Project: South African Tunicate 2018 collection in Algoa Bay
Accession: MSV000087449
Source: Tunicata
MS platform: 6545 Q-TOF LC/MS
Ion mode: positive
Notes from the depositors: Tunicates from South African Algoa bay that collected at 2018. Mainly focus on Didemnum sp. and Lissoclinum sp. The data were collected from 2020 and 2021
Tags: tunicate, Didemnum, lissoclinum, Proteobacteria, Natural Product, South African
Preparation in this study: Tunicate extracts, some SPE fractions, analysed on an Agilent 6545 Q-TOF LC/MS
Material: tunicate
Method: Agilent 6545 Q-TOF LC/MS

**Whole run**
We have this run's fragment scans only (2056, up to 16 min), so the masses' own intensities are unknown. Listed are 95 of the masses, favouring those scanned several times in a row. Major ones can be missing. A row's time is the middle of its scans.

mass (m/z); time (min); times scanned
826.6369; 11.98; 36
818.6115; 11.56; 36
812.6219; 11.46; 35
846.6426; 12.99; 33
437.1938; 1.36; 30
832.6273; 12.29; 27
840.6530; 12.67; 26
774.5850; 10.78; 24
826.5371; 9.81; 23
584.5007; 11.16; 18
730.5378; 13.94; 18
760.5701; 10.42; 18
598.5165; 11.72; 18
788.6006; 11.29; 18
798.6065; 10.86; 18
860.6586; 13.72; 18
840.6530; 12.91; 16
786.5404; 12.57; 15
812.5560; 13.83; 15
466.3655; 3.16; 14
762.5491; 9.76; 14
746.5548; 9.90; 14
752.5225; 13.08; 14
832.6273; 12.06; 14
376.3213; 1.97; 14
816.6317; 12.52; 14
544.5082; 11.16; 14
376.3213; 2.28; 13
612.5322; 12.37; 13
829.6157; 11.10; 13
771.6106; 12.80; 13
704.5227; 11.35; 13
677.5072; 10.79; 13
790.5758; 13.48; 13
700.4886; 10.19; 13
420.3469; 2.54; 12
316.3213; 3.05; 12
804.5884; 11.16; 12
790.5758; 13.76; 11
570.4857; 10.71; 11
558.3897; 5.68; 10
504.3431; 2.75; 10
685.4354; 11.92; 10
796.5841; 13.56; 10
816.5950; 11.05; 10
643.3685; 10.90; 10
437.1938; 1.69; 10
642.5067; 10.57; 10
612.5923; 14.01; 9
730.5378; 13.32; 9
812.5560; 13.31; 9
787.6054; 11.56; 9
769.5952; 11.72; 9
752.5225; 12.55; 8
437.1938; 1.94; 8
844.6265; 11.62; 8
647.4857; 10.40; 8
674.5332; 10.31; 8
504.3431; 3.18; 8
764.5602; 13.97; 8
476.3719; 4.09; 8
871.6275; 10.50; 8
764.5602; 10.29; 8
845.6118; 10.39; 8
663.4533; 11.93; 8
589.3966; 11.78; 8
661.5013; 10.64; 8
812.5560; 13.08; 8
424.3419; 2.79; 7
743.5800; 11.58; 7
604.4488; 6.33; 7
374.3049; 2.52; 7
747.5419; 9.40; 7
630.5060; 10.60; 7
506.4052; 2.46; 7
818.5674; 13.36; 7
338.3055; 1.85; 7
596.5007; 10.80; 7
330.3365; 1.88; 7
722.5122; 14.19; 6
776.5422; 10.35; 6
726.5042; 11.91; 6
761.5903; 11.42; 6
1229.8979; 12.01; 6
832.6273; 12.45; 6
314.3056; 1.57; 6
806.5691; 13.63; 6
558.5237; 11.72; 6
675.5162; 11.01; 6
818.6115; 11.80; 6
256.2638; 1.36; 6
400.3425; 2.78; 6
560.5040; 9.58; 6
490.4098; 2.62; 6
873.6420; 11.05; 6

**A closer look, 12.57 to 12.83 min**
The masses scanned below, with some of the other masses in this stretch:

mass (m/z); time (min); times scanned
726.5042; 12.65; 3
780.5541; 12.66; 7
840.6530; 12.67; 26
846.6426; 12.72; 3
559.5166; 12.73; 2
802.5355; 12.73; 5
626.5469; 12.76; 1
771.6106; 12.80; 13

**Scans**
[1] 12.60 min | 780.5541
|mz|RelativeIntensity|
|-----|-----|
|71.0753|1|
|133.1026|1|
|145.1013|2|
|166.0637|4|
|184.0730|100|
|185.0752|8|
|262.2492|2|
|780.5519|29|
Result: Level 3: PC 36:5 | C44H78NO8P | [M+H]+.

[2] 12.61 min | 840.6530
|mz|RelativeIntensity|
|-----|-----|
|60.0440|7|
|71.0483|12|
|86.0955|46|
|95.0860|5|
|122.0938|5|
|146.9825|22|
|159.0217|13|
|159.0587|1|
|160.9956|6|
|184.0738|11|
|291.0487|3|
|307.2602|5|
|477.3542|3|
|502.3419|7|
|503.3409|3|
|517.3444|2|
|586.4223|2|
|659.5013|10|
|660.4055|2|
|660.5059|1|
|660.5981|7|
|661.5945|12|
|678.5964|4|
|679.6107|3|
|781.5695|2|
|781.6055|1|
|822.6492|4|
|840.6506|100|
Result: By mass alone: 95.0860 C7H11+, 86.0955 C5H12N+, 60.0440 C2H6NO+.

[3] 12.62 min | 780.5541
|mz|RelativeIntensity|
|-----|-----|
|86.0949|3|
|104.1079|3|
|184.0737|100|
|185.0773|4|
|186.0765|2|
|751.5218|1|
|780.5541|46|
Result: PC 36:5, C44H78NO8P, [M+H]+; phosphatidylcholine by its class-specific fragments. Only the total of carbons and double bonds is known.

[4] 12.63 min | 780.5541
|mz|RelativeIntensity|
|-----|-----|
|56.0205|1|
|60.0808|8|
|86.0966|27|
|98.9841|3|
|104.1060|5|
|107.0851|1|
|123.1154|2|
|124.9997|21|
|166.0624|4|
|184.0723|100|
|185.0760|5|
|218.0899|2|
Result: Level 3: PC 36:5 | C44H78NO8P | [M+H]+.
Peaks: 166.0624 C5H13NO3P+; 124.9997 C2H6O4P+; 104.1060 C5H14NO+; 86.0966 C5H12N+; 60.0808 C3H10N+

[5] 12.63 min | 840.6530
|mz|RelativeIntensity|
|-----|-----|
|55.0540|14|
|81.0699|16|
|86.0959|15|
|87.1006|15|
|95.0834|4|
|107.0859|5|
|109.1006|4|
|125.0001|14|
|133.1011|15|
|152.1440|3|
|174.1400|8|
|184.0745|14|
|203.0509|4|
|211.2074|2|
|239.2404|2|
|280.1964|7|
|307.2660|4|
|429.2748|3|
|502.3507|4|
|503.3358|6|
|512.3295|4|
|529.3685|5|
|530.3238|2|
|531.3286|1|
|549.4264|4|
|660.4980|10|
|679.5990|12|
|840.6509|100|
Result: By mass alone: 133.1011 C10H13+, 109.1006 C8H13+, 107.0859 C8H11+, 86.0959 C5H12N+, 81.0699 C6H9+, 55.0540 C4H7+.

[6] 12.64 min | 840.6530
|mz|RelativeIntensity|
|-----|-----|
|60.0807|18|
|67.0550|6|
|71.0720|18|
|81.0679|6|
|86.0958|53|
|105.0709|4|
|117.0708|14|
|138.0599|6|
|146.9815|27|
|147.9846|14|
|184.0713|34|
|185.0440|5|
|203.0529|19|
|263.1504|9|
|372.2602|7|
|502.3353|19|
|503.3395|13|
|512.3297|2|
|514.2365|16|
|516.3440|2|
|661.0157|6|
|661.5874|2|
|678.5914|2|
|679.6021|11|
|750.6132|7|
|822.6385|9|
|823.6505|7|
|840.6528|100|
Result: Mass differences fit H2O to 822.6385. By mass alone: 86.0958 C5H12N+, 60.0807 C3H10N+.

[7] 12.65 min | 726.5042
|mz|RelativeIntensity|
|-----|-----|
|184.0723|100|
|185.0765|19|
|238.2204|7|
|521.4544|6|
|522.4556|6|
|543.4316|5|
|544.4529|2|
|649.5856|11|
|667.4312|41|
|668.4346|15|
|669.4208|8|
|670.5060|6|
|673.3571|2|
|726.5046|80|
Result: Best ion formula, uncertain: C40H73NO8P+. Confidence 0.53.
Peaks: 726.5046 C40H73NO8P+ precursor; 667.4312 C37H64O8P+; 521.4544 C33H61O4+

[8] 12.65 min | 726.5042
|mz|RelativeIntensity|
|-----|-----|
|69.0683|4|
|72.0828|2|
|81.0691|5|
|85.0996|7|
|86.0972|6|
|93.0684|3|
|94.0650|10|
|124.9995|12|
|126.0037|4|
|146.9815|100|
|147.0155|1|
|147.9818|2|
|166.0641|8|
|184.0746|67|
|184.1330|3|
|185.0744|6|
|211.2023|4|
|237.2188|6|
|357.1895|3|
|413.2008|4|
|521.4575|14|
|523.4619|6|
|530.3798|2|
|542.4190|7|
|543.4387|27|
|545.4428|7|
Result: Likely the lipid PC 30:1 (C38H74NO8P, [M+Na]+). This scan alone may not settle the call. Confidence 0.86.
Peaks: 237.2188 C14H30NaO+; 166.0641 C12H8N+; 146.9815 C2H5NaO4P+; 94.0650 C6H8N+; 81.0691 C6H9+

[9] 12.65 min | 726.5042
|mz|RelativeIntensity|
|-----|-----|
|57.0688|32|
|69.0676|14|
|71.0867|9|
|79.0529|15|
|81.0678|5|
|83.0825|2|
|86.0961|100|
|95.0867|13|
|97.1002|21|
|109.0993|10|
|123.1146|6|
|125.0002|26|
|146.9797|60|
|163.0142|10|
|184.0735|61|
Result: Likely the lipid PC 30:1 (C38H74NO8P, [M+Na]+). Confidence 0.88.
Peaks: 97.1002 C7H13+; 86.0961 C5H12N+; 57.0688 C4H9+

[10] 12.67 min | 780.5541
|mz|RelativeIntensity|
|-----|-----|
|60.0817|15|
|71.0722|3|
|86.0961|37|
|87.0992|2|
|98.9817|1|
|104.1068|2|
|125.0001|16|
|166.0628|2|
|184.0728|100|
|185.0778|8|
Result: [M+H]+ of PC 36:5, C44H78NO8P (rule-based lipid annotation). Sum composition; the individual chains are not resolved.
Peaks: 125.0001 C2H6O4P+; 86.0961 C5H12N+

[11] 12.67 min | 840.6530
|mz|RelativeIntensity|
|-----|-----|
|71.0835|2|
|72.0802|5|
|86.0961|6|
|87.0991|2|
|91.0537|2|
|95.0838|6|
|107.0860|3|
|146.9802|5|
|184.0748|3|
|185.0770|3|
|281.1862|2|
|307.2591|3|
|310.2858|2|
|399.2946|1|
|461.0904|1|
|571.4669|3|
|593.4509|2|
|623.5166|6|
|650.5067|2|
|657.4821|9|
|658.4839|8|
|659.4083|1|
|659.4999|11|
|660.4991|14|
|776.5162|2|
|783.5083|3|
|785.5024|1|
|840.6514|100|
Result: By mass alone: 107.0860 C8H11+, 91.0537 C7H7+, 86.0961 C5H12N+, 72.0802 C4H10N+.

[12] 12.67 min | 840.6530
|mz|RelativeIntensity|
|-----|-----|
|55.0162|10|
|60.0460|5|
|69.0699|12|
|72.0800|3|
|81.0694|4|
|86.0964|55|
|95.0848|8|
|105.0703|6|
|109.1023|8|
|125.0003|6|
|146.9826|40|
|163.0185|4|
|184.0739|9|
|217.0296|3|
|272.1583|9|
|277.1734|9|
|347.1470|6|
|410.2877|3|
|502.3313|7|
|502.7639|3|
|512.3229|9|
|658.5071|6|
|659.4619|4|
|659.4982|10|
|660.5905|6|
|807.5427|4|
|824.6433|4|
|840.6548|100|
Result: Mass differences fit C6H12O6 to 660.5905. By mass alone: 105.0703 C8H9+, 95.0848 C7H11+, 86.0964 C5H12N+, 81.0694 C6H9+, 72.0800 C4H10N+, 69.0699 C5H9+.

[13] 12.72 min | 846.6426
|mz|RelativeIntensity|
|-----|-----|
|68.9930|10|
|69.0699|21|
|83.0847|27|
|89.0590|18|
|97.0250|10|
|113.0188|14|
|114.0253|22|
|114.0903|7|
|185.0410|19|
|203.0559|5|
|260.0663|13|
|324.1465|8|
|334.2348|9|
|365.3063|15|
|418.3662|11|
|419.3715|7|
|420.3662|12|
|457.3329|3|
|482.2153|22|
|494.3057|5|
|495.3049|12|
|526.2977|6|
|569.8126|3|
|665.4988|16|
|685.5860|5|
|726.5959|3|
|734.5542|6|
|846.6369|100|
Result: By mass alone: 89.0590 C4H9O2+, 83.0847 C6H11+, 69.0699 C5H9+. Often a marker: 89.0590 (polyethylene glycol unit); isomers are possible.

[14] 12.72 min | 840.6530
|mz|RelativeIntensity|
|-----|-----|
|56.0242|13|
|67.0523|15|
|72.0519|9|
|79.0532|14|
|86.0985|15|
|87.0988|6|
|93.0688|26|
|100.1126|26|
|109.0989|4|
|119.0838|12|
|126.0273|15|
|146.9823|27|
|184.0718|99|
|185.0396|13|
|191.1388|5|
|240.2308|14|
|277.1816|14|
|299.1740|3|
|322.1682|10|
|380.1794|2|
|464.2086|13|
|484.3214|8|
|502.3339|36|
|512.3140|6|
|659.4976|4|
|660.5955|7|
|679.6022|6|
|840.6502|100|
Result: By mass alone: 100.1126 C6H14N+, 93.0688 C7H9+, 79.0532 C6H7+.

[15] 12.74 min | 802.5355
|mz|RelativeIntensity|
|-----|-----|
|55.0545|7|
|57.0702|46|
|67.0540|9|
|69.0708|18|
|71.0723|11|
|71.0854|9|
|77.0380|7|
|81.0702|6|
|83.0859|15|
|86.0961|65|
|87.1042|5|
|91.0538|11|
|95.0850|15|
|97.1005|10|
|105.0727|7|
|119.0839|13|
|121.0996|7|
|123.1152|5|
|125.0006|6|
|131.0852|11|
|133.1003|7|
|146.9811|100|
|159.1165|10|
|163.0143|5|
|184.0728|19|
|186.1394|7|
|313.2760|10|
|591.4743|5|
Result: Likely formula C44H78NO8P ([M+Na]+, ion C44H78NNaO8P+). Confidence 0.75. Likely class: Glycerophospholipids.
Peaks: 159.1165 C12H15+; 146.9811 C2H5NaO4P+; 133.1003 C10H13+; 131.0852 C10H11+; 97.1005 C7H13+; 95.0850 C7H11+; 91.0538 C7H7+; 86.0961 C5H12N+; 83.0859 C6H11+; 81.0702 C6H9+; 77.0380 C6H5+; 71.0854 C5H11+; 67.0540 C5H7+; 57.0702 C4H9+; 55.0545 C4H7+

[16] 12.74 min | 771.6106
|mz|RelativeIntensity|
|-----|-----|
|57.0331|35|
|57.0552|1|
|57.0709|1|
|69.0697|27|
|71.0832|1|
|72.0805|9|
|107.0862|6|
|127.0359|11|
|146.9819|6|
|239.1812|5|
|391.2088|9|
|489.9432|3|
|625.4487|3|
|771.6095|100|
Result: Best ion formula, uncertain: C46H84NaO7+. This ion alone may not settle the call. Confidence 0.68.
Peaks: 771.6095 C46H84NaO7+ precursor; 127.0359 C4H8NaO3+; 69.0697 C5H9+; 57.0331 C3H5O+

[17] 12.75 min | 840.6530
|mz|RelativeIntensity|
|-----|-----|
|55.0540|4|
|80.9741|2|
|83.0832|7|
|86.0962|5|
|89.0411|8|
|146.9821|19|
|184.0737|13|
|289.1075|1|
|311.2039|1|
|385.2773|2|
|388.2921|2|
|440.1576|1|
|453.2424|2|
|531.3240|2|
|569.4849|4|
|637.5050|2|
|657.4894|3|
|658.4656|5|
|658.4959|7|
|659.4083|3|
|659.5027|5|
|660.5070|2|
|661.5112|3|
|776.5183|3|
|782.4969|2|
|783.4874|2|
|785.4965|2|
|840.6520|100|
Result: By mass alone: 86.0962 C5H12N+, 55.0540 C4H7+.

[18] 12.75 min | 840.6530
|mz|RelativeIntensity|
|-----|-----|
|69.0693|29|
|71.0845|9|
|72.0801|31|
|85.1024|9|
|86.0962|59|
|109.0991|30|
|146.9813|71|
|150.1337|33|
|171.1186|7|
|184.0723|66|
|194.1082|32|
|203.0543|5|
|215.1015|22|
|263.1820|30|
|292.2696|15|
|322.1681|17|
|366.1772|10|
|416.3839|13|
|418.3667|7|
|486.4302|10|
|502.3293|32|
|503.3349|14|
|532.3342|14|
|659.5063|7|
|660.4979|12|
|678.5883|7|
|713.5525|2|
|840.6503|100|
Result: By mass alone: 86.0962 C5H12N+, 72.0801 C4H10N+, 71.0845 C5H11+, 69.0693 C5H9+.

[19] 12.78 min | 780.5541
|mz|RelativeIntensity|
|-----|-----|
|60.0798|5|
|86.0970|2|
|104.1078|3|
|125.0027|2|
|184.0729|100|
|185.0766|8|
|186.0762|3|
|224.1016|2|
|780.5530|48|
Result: [M+H]+ of PC 36:5, C44H78NO8P (rule-based lipid annotation).
Peaks: 780.5530 C44H79NO8P+ precursor; 60.0798 C3H10N+

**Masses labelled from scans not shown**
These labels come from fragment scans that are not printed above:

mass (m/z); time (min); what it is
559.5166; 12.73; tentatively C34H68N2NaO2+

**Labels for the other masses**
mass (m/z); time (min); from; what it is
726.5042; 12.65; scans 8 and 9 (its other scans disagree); likely PC 30:1, C38H74NO8P [M+Na]+
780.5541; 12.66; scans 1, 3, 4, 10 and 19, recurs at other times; PC 36:5, C44H78NO8P [M+H]+ (perhaps background, or a peak's tail)
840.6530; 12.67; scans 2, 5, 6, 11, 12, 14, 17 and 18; unknown
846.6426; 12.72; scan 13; unknown
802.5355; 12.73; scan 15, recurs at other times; probably C44H78NO8P [M+Na]+ (perhaps background, or a peak's tail)
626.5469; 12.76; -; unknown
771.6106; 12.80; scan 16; tentatively C46H84NaO7+